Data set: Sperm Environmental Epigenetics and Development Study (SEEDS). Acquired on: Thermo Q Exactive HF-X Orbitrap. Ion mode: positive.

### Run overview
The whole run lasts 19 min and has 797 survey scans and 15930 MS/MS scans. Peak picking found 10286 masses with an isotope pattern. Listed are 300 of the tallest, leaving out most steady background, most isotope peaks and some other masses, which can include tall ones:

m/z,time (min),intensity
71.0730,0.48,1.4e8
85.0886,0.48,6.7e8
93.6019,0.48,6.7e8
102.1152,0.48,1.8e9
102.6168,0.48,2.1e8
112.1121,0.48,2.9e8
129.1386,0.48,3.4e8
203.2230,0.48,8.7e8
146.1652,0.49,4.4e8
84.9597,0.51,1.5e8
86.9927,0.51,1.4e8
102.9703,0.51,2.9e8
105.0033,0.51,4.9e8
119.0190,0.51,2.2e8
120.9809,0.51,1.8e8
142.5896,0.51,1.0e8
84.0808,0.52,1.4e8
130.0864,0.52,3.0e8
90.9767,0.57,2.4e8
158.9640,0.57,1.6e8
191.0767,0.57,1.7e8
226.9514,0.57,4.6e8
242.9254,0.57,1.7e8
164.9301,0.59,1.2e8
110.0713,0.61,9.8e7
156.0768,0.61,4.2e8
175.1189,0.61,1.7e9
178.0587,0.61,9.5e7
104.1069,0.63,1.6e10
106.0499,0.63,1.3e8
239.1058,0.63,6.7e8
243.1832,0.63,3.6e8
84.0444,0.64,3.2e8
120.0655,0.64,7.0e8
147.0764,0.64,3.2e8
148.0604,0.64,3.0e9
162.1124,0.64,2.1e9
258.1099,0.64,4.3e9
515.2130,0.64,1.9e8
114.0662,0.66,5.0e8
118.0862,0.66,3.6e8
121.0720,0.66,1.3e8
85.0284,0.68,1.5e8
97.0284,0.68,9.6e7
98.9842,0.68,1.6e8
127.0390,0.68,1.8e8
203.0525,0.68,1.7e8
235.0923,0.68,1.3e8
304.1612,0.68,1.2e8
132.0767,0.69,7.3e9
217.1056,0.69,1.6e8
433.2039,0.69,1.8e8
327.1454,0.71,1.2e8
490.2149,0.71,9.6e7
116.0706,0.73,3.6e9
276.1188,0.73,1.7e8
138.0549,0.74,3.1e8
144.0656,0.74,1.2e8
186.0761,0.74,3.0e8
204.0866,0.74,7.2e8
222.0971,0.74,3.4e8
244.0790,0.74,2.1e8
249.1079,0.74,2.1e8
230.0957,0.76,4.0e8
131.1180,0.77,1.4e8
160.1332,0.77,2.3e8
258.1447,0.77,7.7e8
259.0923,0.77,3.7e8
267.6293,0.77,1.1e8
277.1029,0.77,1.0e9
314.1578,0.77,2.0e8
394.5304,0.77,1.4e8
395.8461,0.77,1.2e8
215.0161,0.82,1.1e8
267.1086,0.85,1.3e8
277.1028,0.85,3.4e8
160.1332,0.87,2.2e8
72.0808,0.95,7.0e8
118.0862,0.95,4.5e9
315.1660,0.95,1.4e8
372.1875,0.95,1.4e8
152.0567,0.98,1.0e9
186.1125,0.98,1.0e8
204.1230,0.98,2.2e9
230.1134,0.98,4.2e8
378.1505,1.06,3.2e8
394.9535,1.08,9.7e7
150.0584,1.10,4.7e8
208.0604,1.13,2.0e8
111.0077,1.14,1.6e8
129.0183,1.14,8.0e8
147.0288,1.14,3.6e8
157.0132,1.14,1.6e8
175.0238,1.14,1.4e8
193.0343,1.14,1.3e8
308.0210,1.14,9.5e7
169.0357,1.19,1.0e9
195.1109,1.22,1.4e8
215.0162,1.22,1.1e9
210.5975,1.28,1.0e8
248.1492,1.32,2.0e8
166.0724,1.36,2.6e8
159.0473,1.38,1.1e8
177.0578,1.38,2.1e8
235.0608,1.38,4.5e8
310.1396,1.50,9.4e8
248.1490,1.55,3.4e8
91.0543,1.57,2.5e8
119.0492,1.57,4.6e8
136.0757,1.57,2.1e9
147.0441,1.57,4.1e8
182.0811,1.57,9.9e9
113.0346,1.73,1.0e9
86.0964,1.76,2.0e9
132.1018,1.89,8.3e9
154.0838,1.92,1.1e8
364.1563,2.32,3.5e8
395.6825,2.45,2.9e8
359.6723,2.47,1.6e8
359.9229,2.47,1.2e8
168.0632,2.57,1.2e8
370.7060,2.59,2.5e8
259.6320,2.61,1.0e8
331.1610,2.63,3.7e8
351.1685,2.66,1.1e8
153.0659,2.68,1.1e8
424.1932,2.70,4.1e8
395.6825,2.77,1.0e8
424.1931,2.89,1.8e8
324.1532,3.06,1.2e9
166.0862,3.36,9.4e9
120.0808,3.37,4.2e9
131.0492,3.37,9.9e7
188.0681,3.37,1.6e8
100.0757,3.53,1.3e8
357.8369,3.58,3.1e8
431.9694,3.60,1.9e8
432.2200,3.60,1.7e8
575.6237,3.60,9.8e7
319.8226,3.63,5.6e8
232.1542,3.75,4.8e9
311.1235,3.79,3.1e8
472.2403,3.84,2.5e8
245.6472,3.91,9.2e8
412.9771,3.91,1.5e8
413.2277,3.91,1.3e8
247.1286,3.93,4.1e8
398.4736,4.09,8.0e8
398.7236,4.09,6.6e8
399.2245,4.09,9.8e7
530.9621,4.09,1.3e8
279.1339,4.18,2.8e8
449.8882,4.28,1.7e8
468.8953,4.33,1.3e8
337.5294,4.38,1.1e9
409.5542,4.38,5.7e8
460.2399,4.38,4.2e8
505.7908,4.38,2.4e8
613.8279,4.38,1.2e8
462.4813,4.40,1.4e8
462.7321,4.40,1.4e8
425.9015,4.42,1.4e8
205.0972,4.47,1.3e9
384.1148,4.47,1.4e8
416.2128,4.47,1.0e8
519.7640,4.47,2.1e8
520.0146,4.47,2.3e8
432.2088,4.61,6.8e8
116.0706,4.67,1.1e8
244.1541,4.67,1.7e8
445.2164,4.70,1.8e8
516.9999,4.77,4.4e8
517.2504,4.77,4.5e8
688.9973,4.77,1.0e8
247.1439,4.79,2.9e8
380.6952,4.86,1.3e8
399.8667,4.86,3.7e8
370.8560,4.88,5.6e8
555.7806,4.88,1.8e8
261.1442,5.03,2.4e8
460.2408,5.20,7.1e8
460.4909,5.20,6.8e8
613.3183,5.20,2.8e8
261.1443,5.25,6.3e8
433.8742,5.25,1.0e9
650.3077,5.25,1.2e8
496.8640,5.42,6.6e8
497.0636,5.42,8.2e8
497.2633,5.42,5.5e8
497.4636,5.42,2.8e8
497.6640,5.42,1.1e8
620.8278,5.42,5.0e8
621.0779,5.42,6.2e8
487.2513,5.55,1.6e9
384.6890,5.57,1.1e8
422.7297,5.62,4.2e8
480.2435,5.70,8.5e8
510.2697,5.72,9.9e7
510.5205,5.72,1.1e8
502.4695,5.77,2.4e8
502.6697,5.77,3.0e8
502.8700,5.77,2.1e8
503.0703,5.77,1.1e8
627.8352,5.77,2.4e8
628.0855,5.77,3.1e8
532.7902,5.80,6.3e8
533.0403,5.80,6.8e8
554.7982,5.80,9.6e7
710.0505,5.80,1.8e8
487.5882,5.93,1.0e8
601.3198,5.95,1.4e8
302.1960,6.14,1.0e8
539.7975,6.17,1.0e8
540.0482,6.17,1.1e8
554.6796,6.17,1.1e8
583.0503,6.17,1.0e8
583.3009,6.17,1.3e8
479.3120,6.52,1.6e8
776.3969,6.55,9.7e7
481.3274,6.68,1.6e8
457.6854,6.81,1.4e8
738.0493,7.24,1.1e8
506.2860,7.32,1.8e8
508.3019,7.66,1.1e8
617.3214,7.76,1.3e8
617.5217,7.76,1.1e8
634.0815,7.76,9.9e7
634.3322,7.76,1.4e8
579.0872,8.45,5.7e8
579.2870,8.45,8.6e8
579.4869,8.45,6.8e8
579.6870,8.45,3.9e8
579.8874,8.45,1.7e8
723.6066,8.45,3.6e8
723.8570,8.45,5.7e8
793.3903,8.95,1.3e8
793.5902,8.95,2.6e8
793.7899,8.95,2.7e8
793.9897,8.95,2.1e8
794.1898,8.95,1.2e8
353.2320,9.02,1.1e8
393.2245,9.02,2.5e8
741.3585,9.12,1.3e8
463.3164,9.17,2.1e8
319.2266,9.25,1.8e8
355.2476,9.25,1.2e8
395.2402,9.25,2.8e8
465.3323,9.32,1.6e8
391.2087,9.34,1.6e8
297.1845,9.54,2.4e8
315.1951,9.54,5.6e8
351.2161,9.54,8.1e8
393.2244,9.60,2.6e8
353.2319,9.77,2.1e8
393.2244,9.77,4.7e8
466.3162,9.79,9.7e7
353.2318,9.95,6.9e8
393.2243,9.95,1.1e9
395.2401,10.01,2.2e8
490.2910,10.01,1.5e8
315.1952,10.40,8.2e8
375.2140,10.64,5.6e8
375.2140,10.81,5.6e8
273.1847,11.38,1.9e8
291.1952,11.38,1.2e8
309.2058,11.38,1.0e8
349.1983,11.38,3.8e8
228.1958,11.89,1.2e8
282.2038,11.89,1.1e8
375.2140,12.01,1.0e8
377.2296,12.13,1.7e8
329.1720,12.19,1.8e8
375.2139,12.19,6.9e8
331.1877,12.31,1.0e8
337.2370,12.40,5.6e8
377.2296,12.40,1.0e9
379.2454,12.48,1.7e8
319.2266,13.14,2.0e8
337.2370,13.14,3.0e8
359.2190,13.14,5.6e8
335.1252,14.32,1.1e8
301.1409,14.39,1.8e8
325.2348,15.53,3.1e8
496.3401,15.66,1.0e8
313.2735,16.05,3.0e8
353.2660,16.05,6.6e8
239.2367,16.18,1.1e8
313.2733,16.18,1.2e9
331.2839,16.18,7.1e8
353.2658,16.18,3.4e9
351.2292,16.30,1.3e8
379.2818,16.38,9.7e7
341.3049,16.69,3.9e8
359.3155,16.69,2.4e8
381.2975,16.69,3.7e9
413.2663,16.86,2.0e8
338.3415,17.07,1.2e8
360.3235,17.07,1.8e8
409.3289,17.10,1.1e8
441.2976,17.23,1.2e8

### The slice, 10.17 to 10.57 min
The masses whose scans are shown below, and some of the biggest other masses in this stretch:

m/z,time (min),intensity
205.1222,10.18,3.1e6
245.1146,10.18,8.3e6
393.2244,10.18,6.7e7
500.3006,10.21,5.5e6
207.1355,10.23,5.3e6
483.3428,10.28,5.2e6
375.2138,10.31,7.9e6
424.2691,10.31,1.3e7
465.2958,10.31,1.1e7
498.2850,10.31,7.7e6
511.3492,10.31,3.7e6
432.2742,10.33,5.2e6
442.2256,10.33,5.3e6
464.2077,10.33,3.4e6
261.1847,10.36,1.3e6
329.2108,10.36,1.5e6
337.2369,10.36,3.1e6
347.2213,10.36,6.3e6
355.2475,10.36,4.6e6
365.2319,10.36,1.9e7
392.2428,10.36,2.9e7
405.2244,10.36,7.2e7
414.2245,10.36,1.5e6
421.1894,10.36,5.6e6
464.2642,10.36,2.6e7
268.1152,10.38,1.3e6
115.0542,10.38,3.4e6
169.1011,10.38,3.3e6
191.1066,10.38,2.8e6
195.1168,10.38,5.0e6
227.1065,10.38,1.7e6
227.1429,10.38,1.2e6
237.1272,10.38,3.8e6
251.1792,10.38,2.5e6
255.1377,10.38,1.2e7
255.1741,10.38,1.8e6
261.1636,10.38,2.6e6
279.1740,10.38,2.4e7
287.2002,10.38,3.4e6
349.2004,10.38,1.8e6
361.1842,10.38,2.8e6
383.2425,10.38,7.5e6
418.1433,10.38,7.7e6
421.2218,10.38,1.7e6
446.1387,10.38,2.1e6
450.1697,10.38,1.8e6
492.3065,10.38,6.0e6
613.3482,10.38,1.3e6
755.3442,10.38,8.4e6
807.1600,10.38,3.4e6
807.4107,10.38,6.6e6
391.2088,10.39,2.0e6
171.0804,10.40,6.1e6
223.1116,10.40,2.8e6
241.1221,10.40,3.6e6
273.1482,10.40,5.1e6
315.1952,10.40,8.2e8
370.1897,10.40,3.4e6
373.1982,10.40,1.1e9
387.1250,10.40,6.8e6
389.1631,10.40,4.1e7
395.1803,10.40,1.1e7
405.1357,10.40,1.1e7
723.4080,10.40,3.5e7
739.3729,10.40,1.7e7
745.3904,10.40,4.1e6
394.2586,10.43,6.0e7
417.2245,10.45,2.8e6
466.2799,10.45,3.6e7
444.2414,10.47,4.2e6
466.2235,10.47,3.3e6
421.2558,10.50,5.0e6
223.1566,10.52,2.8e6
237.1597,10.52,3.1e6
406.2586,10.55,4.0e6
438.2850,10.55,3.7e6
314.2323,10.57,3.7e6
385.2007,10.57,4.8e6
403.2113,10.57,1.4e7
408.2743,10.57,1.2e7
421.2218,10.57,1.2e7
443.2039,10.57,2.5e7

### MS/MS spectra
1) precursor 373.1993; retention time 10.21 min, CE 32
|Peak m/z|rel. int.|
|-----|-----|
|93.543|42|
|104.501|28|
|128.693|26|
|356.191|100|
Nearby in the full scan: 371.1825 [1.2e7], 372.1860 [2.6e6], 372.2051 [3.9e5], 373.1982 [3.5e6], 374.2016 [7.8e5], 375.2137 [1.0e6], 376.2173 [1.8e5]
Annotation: Composition C20H30NaO5+; not identified further. This scan alone may not settle the call. Some main peaks are unassigned, so the spectrum may be mixed.

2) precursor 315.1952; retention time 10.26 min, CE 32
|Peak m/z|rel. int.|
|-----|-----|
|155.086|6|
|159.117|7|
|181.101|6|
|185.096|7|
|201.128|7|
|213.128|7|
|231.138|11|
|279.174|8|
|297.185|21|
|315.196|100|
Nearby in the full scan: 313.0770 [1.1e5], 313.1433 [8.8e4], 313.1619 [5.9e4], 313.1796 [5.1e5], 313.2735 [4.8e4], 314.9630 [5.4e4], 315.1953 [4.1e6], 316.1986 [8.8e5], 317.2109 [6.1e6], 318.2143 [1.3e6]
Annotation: Composition C20H27O3+; not identified further. Estimated probability 1.00.
Peak formulas, by exact mass:
- 315.196 C20H27O3+ (precursor)
- 297.185 C20H25O2+ (H2O lost)
- 279.174 C20H23O+ (2 H2O lost)
- 231.138 C15H19O2+ (C5H8O lost)
- 213.128 C15H17O+
- 201.128 C14H17O+
- 185.096 C13H13O+
- 181.101 C14H13+
- 159.117 C12H15+
- 155.086 C12H11+

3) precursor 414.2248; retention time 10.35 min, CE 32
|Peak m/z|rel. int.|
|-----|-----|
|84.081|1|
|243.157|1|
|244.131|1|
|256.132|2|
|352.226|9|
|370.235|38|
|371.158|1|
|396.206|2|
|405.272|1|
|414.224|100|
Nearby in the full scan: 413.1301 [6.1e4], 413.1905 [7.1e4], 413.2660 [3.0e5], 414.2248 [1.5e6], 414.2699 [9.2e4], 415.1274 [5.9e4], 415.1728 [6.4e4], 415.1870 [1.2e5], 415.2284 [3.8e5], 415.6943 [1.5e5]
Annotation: Best ion formula, uncertain: C22H33NNaO5+. Estimated probability 0.58.
Peak formulas, by exact mass:
- 414.224 C22H33NNaO5+ (precursor)
- 370.235 C21H33NNaO3+ (CO2 lost)
- 256.132 C16H18NO2+

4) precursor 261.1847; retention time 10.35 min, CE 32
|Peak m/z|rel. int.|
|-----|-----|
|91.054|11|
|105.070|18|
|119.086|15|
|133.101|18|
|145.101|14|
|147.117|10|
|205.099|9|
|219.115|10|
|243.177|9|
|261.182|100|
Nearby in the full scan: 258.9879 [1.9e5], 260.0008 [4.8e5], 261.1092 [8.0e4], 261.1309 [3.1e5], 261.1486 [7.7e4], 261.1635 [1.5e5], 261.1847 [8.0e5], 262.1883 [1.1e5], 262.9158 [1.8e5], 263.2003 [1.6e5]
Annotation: Ranked ion formulas (unconfirmed): C17H25O2+, score 0.88. Assuming C17H25O2+: fragments: 147.117 C11H15+, 145.101 C11H13+, 133.101 C10H13+, 119.086 C9H11+, 105.070 C8H9+, 91.054 C7H7+.

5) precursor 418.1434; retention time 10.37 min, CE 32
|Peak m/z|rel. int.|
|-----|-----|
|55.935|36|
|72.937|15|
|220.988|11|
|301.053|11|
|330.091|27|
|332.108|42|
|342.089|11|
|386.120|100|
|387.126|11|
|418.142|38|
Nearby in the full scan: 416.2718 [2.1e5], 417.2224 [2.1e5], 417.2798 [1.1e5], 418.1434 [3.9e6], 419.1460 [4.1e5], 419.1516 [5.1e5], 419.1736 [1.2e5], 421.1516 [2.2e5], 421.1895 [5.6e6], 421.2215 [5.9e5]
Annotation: Likely iron adduct ion: FeC18H33NO4Cl+. Estimated probability 0.77.

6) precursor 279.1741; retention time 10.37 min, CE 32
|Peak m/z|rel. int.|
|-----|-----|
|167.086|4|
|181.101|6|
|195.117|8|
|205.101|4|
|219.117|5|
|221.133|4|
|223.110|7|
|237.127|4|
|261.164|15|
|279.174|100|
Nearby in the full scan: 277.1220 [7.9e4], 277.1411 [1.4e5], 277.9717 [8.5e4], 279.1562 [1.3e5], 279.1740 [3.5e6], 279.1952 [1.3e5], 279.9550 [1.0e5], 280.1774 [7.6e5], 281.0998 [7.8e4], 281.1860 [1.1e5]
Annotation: Elutes with scan 2, which has this ion among its fragments, so it may be a piece broken off in the ion source. Going by this scan only: Tentatively the lipid FA 20:8 (C20H24O2, [M+H-H2O]+). Estimated probability 0.54.
Peak formulas, by exact mass:
- 279.174 C20H23O+ (precursor)
- 261.164 C20H21+ (H2O lost)
- 237.127 C17H17O+ (C3H6 lost)
- 221.133 C17H17+ (C3H6O lost)
- 219.117 C17H15+ (C3H8O lost)
- 205.101 C16H13+ (C4H10O lost)
- 195.117 C15H15+ (C5H8O lost)
- 181.101 C14H13+ (C6H10O lost)
- 167.086 C13H11+

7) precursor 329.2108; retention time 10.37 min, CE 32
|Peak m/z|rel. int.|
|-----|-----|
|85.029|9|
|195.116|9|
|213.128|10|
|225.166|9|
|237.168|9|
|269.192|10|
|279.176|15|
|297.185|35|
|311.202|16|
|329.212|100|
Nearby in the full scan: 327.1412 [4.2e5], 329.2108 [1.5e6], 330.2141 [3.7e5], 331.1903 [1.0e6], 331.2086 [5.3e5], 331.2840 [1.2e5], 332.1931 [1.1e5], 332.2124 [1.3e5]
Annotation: Composition C21H29O3+; not identified further. Estimated probability 1.00.
Peak formulas, by exact mass:
- 329.212 C21H29O3+ (precursor)
- 311.202 C21H27O2+ (H2O lost)
- 297.185 C20H25O2+ (CH4O lost)
- 213.128 C15H17O+
- 195.116 C15H15+
- 85.029 C4H5O2+
Structure candidates for C21H32O5 [M+H-2H2O]+, most likely first:
- CCC=CCC(O)C=CC1C(O)CC(=O)C1CC=CCCCC(=O)OC: 0.14
- CCC=CC(O)CC=CC1C(O)CC(=O)C1CC=CCCCC(=O)OC: 0.07
- not listed: 0.79

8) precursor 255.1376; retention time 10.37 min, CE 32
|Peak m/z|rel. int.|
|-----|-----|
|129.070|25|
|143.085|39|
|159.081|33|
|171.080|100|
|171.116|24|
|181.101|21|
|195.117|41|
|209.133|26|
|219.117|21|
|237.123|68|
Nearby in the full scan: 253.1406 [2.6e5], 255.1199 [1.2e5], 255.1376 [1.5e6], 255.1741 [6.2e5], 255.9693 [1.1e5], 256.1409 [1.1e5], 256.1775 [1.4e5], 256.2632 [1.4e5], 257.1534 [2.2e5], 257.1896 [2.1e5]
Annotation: Neutral losses: 2 H2O to 219.117, CH2O2 to 209.133, C2H4O2 to 195.117. Fragments with one fitting formula: 171.116 C13H15+, 143.085 C11H11+, 129.070 C10H9+.

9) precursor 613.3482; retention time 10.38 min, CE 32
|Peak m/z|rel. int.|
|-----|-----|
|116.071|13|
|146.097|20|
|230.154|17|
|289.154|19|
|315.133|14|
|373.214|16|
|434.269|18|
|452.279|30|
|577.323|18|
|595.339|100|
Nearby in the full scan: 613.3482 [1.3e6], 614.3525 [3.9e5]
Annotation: Best ion formula, uncertain: C34H49N2O8+. Estimated probability 0.51.
Peak formulas, by exact mass:
- 595.339 C34H47N2O7+ (H2O lost)
- 452.279 C28H38NO4+
- 434.269 C28H36NO3+
- 315.133 C17H19N2O4+
- 289.154 C16H21N2O3+
- 230.154 C15H20NO+
- 146.097 C10H12N+
- 116.071 C5H10NO2+

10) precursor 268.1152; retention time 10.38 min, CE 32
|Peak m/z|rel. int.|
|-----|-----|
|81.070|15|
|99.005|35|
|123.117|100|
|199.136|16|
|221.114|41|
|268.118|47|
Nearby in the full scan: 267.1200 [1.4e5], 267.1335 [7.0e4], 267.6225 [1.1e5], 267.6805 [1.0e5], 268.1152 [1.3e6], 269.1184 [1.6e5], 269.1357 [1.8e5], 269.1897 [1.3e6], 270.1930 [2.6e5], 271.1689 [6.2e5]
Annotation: Fragments with one fitting formula: 81.070 C6H9+. Ranked ion formulas (unconfirmed): C11H17F3NO3+, score 0.26; C11H19NNaO5+, score 0.13.

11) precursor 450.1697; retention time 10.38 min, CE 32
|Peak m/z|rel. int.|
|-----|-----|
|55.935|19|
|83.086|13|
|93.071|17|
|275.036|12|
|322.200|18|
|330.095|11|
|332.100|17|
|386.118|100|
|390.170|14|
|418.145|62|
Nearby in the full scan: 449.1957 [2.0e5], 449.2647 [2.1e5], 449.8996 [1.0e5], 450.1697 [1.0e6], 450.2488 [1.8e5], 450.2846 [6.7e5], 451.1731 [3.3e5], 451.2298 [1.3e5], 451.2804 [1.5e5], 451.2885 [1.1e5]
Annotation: Likely iron adduct ion: FeC17H35N4O4Cl+. Estimated probability 0.64.

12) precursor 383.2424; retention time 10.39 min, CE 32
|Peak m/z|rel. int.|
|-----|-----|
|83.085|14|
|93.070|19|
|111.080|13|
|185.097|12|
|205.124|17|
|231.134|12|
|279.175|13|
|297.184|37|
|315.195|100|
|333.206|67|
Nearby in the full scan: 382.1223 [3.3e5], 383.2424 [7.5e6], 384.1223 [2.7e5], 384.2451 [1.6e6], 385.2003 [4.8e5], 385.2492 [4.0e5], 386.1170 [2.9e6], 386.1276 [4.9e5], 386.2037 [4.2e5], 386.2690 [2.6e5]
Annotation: Best ion formula, uncertain: C21H35O6+. Estimated probability 0.81.
Peak formulas, by exact mass:
- 333.206 C20H29O4+
- 315.195 C20H27O3+
- 297.184 C20H25O2+
- 279.175 C20H23O+
- 111.080 C7H11O+
- 93.070 C7H9+
- 83.085 C6H11+

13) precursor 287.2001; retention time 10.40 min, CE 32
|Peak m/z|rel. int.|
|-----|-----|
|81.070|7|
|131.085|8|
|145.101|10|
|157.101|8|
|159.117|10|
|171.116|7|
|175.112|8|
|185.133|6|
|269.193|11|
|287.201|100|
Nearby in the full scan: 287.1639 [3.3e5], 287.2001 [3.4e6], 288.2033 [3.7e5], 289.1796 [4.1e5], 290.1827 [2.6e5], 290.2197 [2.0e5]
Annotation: Composition C19H27O2+; not identified further. Estimated probability 0.99.
Peak formulas, by exact mass:
- 287.201 C19H27O2+ (precursor)
- 185.133 C14H17+
- 175.112 C12H15O+
- 171.116 C13H15+
- 159.117 C12H15+
- 157.101 C12H13+
- 145.101 C11H13+
- 131.085 C10H11+
- 81.070 C6H9+

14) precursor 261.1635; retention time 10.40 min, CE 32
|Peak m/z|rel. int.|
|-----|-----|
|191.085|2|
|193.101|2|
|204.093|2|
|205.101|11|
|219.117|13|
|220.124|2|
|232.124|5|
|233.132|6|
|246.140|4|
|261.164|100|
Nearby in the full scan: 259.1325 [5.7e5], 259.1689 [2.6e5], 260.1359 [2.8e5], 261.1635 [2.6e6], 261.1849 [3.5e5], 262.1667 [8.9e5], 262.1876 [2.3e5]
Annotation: Appears at about the same time as scan 6, and together they fit one molecule, C20H24O2, as [M+H-H2O]+ there and [M+H-2H2O]+ here. That would make the ion C20H21+.
Peak formulas, by exact mass:
- 261.164 C20H21+ (precursor)
- 246.140 C19H18+•
- 233.132 C18H17+ (C2H4 lost)
- 232.124 C18H16+•
- 220.124 C17H16+•
- 219.117 C17H15+ (C3H6 lost)
- 205.101 C16H13+ (C4H8 lost)
- 204.093 C16H12+•
- 193.101 C15H13+ (C5H8 lost)
- 191.085 C15H11+ (C5H10 lost)

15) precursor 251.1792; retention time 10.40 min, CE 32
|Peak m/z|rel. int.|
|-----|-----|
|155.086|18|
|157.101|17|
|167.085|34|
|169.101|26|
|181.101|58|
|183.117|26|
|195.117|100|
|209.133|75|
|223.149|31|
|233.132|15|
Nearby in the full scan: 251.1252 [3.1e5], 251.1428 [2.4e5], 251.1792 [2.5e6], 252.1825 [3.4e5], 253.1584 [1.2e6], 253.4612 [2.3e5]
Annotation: Neutral losses: C2H4 to 223.149, C3H6 to 209.133, C4H8 to 195.117, C5H8 to 183.117. Ranked ion formulas (unconfirmed): C19H23+, score 0.83. Assuming C19H23+: fragment formulas: 223.149 C17H19+, 209.133 C16H17+, 195.117 C15H15+, 183.117 C14H15+, 181.101 C14H13+, 169.101 C13H13+, 167.085 C13H11+, 157.101 C12H13+, 155.086 C12H11+.

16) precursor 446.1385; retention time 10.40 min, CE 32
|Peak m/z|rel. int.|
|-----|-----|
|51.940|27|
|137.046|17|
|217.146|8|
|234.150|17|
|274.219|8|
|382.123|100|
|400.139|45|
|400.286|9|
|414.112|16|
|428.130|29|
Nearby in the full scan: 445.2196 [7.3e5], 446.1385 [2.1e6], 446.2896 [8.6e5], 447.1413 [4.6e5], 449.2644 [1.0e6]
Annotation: Neutral losses: CH4O to 414.112, CH2O2 + H2O to 382.123. Fragments with one fitting formula: 137.046 C5H5N4O+.

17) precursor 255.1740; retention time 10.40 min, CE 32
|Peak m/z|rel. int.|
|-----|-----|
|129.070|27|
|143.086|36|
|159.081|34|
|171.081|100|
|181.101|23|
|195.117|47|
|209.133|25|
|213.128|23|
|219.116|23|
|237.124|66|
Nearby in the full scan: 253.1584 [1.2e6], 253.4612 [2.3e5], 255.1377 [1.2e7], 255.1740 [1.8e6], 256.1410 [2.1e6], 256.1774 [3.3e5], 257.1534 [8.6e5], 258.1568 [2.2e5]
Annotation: Composition C18H23O+; not identified further. Another ion of the same compound would help confirm this. Estimated probability 0.92.
Peak formulas, by exact mass:
- 213.128 C15H17O+ (C3H6 lost)
- 209.133 C16H17+ (C2H6O lost)
- 195.117 C15H15+ (C3H8O lost)
- 181.101 C14H13+ (C4H10O lost)
- 171.081 C12H11O+ (C6H12 lost)
- 159.081 C11H11O+ (C7H12 lost)
- 143.086 C11H11+
- 129.070 C10H9+

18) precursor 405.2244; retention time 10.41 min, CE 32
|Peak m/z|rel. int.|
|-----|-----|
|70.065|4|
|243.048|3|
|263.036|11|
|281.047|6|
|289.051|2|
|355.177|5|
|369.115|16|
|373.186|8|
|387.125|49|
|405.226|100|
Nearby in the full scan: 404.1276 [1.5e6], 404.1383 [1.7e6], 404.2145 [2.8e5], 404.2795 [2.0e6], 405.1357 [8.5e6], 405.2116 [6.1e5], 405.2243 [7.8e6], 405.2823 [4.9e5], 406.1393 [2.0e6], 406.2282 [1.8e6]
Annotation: Elutes with scan 12, and together they fit one molecule, C21H34O6, as [M+H]+ there and [M+Na]+ here. That would make the ion C21H34NaO6+.

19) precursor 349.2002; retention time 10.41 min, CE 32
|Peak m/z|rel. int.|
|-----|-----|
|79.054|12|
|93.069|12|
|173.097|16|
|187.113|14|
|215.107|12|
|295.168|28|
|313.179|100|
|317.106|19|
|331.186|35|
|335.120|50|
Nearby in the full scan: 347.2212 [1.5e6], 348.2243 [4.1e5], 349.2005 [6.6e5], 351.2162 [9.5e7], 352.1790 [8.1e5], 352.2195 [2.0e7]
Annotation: Best ion formula, uncertain: C20H29O5+. Estimated probability 0.83.
Peak formulas, by exact mass:
- 313.179 C20H25O3+ (2 H2O lost)
- 295.168 C20H23O2+ (3 H2O lost)
- 215.107 C14H15O2+
- 187.113 C13H15O+
- 93.069 C7H9+
- 79.054 C6H7+

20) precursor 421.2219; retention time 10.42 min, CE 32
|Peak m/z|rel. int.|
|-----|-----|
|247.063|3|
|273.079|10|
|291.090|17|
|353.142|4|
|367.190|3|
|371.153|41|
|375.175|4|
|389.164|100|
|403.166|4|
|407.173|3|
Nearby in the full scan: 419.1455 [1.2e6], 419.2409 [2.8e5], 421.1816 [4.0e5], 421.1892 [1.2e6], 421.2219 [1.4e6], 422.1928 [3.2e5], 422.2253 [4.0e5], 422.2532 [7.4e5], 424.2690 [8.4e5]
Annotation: Composition C23H33O7+; not identified further. This scan alone may not settle the call. Some main peaks are unassigned, so the spectrum may be mixed. The spectrum may be mixed.

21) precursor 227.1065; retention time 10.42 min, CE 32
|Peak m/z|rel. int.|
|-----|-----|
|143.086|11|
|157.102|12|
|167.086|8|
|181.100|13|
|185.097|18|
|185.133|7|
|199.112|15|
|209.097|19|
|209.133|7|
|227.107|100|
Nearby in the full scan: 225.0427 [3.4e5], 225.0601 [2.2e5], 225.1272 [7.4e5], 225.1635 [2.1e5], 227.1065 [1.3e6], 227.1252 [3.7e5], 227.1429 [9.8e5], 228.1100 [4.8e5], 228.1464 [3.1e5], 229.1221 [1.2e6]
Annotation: Neutral losses: H2O to 209.097, CO to 199.112, C2H2O to 185.097, CH2O2 to 181.100. Fragments with one fitting formula: 157.102 C12H13+, 143.086 C11H11+. The spectrum may be mixed.

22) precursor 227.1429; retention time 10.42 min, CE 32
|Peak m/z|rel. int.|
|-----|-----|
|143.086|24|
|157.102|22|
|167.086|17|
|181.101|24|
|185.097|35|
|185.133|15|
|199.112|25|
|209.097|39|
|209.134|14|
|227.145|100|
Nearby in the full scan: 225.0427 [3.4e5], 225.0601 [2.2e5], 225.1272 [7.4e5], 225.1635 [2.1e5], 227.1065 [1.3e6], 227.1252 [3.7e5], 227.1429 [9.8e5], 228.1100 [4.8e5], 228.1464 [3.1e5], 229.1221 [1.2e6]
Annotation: Neutral losses: C2H4 to 199.112, C2H2O to 185.133, C3H6 to 185.097, C2H6O to 181.101. Fragments with one fitting formula: 167.086 C13H11+, 143.086 C11H11+. The spectrum may be mixed.

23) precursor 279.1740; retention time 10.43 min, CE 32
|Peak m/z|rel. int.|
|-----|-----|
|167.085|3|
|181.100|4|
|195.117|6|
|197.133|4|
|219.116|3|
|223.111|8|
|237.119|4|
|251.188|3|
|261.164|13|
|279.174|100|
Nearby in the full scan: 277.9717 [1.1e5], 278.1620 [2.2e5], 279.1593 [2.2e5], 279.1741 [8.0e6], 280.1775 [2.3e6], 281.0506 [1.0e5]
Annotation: Appears at about the same time as scan 2, whose fragments include this mass, so it may be a piece formed before the scan. Without that clue: Tentatively the lipid FA 20:8 (C20H24O2, [M+H-H2O]+). Estimated probability 0.54.
Peak formulas, by exact mass:
- 279.174 C20H23O+ (precursor)
- 261.164 C20H21+ (H2O lost)
- 223.111 C16H15O+ (C4H8 lost)
- 219.116 C17H15+ (C3H8O lost)
- 197.133 C15H17+ (C5H6O lost)
- 195.117 C15H15+ (C5H8O lost)
- 181.100 C14H13+ (C6H10O lost)
- 167.085 C13H11+

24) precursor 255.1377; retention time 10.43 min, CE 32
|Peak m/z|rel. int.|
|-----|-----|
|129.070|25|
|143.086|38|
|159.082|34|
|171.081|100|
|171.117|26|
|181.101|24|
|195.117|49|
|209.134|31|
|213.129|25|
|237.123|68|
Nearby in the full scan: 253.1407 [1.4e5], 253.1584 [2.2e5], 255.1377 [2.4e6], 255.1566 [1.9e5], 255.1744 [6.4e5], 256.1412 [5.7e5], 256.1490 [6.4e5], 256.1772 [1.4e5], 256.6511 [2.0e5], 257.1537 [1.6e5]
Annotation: Neutral losses: C2H4O2 to 195.117. Fragments with one fitting formula: 171.117 C13H15+, 143.086 C11H11+, 129.070 C10H9+.

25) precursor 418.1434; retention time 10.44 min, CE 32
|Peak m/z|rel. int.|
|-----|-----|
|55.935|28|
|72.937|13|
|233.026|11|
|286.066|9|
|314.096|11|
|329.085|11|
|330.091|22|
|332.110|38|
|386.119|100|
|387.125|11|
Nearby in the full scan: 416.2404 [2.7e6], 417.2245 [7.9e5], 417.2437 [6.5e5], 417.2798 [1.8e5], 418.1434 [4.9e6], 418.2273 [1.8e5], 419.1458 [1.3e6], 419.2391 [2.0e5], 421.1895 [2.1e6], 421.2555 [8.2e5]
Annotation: Likely iron adduct ion: FeC18H33NO4Cl+. Estimated probability 0.77.

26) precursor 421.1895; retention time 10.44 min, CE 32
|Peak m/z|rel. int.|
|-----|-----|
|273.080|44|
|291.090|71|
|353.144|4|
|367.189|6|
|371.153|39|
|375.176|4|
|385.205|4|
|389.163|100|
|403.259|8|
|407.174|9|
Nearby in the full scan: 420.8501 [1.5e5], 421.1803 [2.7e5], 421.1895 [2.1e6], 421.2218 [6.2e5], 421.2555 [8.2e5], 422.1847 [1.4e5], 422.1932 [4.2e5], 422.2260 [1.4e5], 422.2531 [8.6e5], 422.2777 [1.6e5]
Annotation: Neutral losses: CH4O to 389.163. Ranked ion formulas (unconfirmed): C19H35O6P2+, score 0.26.

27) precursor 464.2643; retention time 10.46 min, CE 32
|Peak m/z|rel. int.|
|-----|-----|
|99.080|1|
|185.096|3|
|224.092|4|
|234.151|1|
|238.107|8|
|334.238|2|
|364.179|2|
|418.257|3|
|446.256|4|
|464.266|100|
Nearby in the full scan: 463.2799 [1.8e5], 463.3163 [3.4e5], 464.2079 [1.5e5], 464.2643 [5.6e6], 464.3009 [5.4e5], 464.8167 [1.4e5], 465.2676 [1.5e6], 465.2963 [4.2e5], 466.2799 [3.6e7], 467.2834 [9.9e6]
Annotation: Best ion formula, uncertain: C25H38NO7+. Estimated probability 0.81.
Peak formulas, by exact mass:
- 464.266 C25H38NO7+ (precursor)
- 334.238 C20H32NO3+
- 238.107 C12H16NO4+
- 224.092 C11H14NO4+
- 185.096 C13H13O+
- 99.080 C6H11O+

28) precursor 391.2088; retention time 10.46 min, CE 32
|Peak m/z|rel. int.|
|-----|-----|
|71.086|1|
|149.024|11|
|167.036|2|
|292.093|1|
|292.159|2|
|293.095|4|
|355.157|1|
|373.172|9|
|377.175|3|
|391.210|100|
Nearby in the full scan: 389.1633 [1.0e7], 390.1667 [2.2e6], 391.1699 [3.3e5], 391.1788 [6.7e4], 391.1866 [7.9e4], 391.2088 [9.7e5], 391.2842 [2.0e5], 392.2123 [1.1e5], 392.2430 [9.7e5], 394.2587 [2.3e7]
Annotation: Best ion formula, uncertain: C20H32NaO6+. This scan alone may not settle the call.

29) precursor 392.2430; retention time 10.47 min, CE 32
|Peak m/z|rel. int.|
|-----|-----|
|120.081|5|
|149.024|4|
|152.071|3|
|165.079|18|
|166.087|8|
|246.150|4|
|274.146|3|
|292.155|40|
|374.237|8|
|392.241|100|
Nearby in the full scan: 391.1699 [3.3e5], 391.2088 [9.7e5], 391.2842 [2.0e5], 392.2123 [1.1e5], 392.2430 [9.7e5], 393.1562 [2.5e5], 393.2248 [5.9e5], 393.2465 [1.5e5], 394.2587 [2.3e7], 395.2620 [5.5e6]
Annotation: Ranked ion formulas (unconfirmed): C22H34NO5+, score 0.76. Assuming C22H34NO5+: assigned product ions: 292.155 C16H22NO4+, 246.150 C15H20NO2+, 166.087 C9H12NO2+, 152.071 C8H10NO2+, 149.024 C8H5O3+.

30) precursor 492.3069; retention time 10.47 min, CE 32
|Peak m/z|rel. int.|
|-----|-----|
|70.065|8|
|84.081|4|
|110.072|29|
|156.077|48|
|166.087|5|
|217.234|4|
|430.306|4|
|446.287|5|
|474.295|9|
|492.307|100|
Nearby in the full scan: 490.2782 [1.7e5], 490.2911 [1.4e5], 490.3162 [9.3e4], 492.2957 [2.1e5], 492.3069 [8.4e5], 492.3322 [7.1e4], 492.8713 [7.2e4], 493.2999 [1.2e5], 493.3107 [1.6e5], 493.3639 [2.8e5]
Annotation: Ion C26H42N3O6+, likely [M+H]+ of C26H41N3O6; structure open. Estimated probability 0.76.
Peak formulas, by exact mass:
- 492.307 C26H42N3O6+ (precursor)
- 474.295 C26H40N3O5+ (H2O lost)
- 430.306 C25H40N3O3+ (CH2O3 lost)
- 166.087 C9H12NO2+
- 156.077 C6H10N3O2+
- 110.072 C5H8N3+
- 84.081 C5H10N+
- 70.065 C4H8N+
Structure candidates for C26H41N3O6 [M+H]+, most likely first:
- CCCCCC(O)C=CC1C(O)CC(=O)C1CCCCCCC(=O)NC(Cc1cnc[nH]1)C(=O)O (in silico): 0.17
- not listed: 0.83

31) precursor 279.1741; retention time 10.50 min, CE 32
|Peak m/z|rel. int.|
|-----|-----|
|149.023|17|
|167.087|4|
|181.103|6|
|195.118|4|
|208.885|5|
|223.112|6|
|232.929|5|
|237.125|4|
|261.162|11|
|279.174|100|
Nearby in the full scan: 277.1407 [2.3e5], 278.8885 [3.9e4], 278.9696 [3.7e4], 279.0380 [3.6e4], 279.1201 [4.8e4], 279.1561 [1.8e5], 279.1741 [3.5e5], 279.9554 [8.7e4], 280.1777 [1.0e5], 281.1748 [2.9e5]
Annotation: This mass peaks at the same time as that of scan 2, which has this ion among its fragments, so it may be a piece broken off in the ion source. Without that clue: Composition C20H23O+; not identified further. This scan alone may not settle the call.

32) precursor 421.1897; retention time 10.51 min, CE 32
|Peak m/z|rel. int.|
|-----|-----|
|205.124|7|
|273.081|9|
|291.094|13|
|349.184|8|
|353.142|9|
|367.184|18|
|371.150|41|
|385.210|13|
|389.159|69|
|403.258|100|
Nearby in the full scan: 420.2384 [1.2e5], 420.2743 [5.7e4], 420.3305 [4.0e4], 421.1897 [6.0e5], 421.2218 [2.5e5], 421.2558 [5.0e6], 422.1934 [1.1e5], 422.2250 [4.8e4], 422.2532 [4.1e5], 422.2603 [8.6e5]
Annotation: No confident match or formula. The spectrum may be mixed.

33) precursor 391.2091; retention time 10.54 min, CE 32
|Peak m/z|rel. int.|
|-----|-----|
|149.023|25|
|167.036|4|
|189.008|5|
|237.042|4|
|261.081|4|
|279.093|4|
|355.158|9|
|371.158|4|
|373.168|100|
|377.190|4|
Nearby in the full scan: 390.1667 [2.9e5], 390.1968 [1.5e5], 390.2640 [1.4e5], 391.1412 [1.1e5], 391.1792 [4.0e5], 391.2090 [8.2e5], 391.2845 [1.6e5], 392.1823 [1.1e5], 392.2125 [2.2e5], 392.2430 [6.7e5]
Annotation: Ion C20H32NaO6+, likely [M+Na]+ of C20H32O6; structure open.

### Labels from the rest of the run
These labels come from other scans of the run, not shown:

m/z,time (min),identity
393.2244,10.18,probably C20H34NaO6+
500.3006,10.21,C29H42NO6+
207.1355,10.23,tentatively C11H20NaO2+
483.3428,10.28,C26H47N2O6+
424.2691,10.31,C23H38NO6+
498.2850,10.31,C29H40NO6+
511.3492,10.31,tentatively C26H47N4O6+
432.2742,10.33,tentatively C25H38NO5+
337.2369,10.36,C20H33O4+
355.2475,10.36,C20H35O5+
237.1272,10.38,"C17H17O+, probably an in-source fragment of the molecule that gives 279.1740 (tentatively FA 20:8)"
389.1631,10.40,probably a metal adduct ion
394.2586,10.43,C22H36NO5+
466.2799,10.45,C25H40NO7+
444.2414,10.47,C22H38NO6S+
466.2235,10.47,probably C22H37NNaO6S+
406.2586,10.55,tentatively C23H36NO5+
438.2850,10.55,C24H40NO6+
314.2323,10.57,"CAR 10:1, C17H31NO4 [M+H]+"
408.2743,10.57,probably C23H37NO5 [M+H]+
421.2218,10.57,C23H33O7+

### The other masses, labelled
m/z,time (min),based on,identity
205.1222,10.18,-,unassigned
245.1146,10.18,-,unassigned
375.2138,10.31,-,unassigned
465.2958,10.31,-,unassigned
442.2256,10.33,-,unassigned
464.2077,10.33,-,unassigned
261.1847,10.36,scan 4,unassigned
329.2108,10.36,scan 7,C21H29O3+
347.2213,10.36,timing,probably [M+H-2H2O]+ of the molecule that gives 383.2425 (tentatively C21H34O6)
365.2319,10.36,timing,probably [M+H-H2O]+ of the molecule that gives 383.2425 (tentatively C21H34O6)
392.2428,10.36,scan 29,unassigned
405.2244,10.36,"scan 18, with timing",probably [M+Na]+ of the molecule that gives 383.2425 (tentatively C21H34O6)
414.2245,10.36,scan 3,tentatively C22H33NNaO5+
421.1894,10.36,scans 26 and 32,unassigned
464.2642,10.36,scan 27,tentatively C25H38NO7+
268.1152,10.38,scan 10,unassigned
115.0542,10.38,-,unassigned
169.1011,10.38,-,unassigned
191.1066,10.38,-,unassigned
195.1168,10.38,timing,probably an in-source fragment of the molecule that gives 279.1740 (tentatively FA 20:8)
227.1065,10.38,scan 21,unassigned
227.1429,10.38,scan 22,unassigned
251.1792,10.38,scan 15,unassigned
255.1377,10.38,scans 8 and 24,unassigned
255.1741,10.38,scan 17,probably C18H23O+
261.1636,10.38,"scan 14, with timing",probably [M+H-2H2O]+ of the molecule that gives 279.1740 (tentatively FA 20:8)
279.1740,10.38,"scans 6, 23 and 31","tentatively FA 20:8, C20H24O2 [M+H-H2O]+"
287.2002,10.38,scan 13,C19H27O2+
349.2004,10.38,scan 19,tentatively C20H29O5+
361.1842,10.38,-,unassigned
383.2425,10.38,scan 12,"tentatively C21H35O6+, which with 405.2244, 365.2319 and 347.2213 fits [M+H]+ of C21H34O6"
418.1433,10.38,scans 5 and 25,probably an iron adduct ion
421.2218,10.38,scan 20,probably C23H33O7+ (the spectrum may be mixed)
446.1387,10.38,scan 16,unassigned
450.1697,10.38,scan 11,probably an iron adduct ion
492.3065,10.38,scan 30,probably C26H41N3O6 [M+H]+
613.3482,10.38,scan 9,tentatively C34H49N2O8+
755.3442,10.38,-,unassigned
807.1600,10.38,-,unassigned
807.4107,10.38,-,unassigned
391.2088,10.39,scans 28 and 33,probably C20H32O6 [M+Na]+
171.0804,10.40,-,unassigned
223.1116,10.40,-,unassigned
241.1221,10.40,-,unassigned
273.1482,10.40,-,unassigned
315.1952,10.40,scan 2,C20H27O3+
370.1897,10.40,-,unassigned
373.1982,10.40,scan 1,"probably C20H30NaO5+ (the spectrum may be mixed), which with 395.1803 and 723.4080 fits [M+Na]+ of C20H30O5"
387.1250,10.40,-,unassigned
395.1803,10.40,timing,probably [M+2Na-H]+ of the molecule that gives 373.1982 (C20H30O5)
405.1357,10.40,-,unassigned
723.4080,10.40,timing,probably [2M+Na]+ of the molecule that gives 373.1982 (C20H30O5)
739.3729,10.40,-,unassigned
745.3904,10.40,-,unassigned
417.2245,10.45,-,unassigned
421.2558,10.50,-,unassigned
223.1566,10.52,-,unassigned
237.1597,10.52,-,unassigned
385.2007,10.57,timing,probably [M+H-2H2O]+ of the molecule that gives 421.2218 (C23H32O7)
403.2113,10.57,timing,probably [M+H-H2O]+ of the molecule that gives 421.2218 (C23H32O7)
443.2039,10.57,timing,probably [M+Na]+ of the molecule that gives 421.2218 (C23H32O7)

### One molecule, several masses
- At 10.38 min, 4 masses probably come from one molecule, tentatively FA 20:8 (C20H24O2): 279.1740 [M+H-H2O]+, 261.1636 [M+H-2H2O]+, 195.1168 fragment and 237.1272 fragment.
- At 10.38 min, 4 masses probably come from one molecule, C21H34O6: 383.2425 [M+H]+, 405.2244 [M+Na]+, 365.2319 [M+H-H2O]+ and 347.2213 [M+H-2H2O]+.
- At 10.40 min, 3 masses probably come from one molecule, C20H30O5: 373.1982 [M+Na]+, 395.1803 [M+2Na-H]+ and 723.4080 [2M+Na]+.
- At 10.57 min, 4 masses probably come from one molecule, C23H32O7: 421.2218 [M+H]+, 443.2039 [M+Na]+, 403.2113 [M+H-H2O]+ and 385.2007 [M+H-2H2O]+.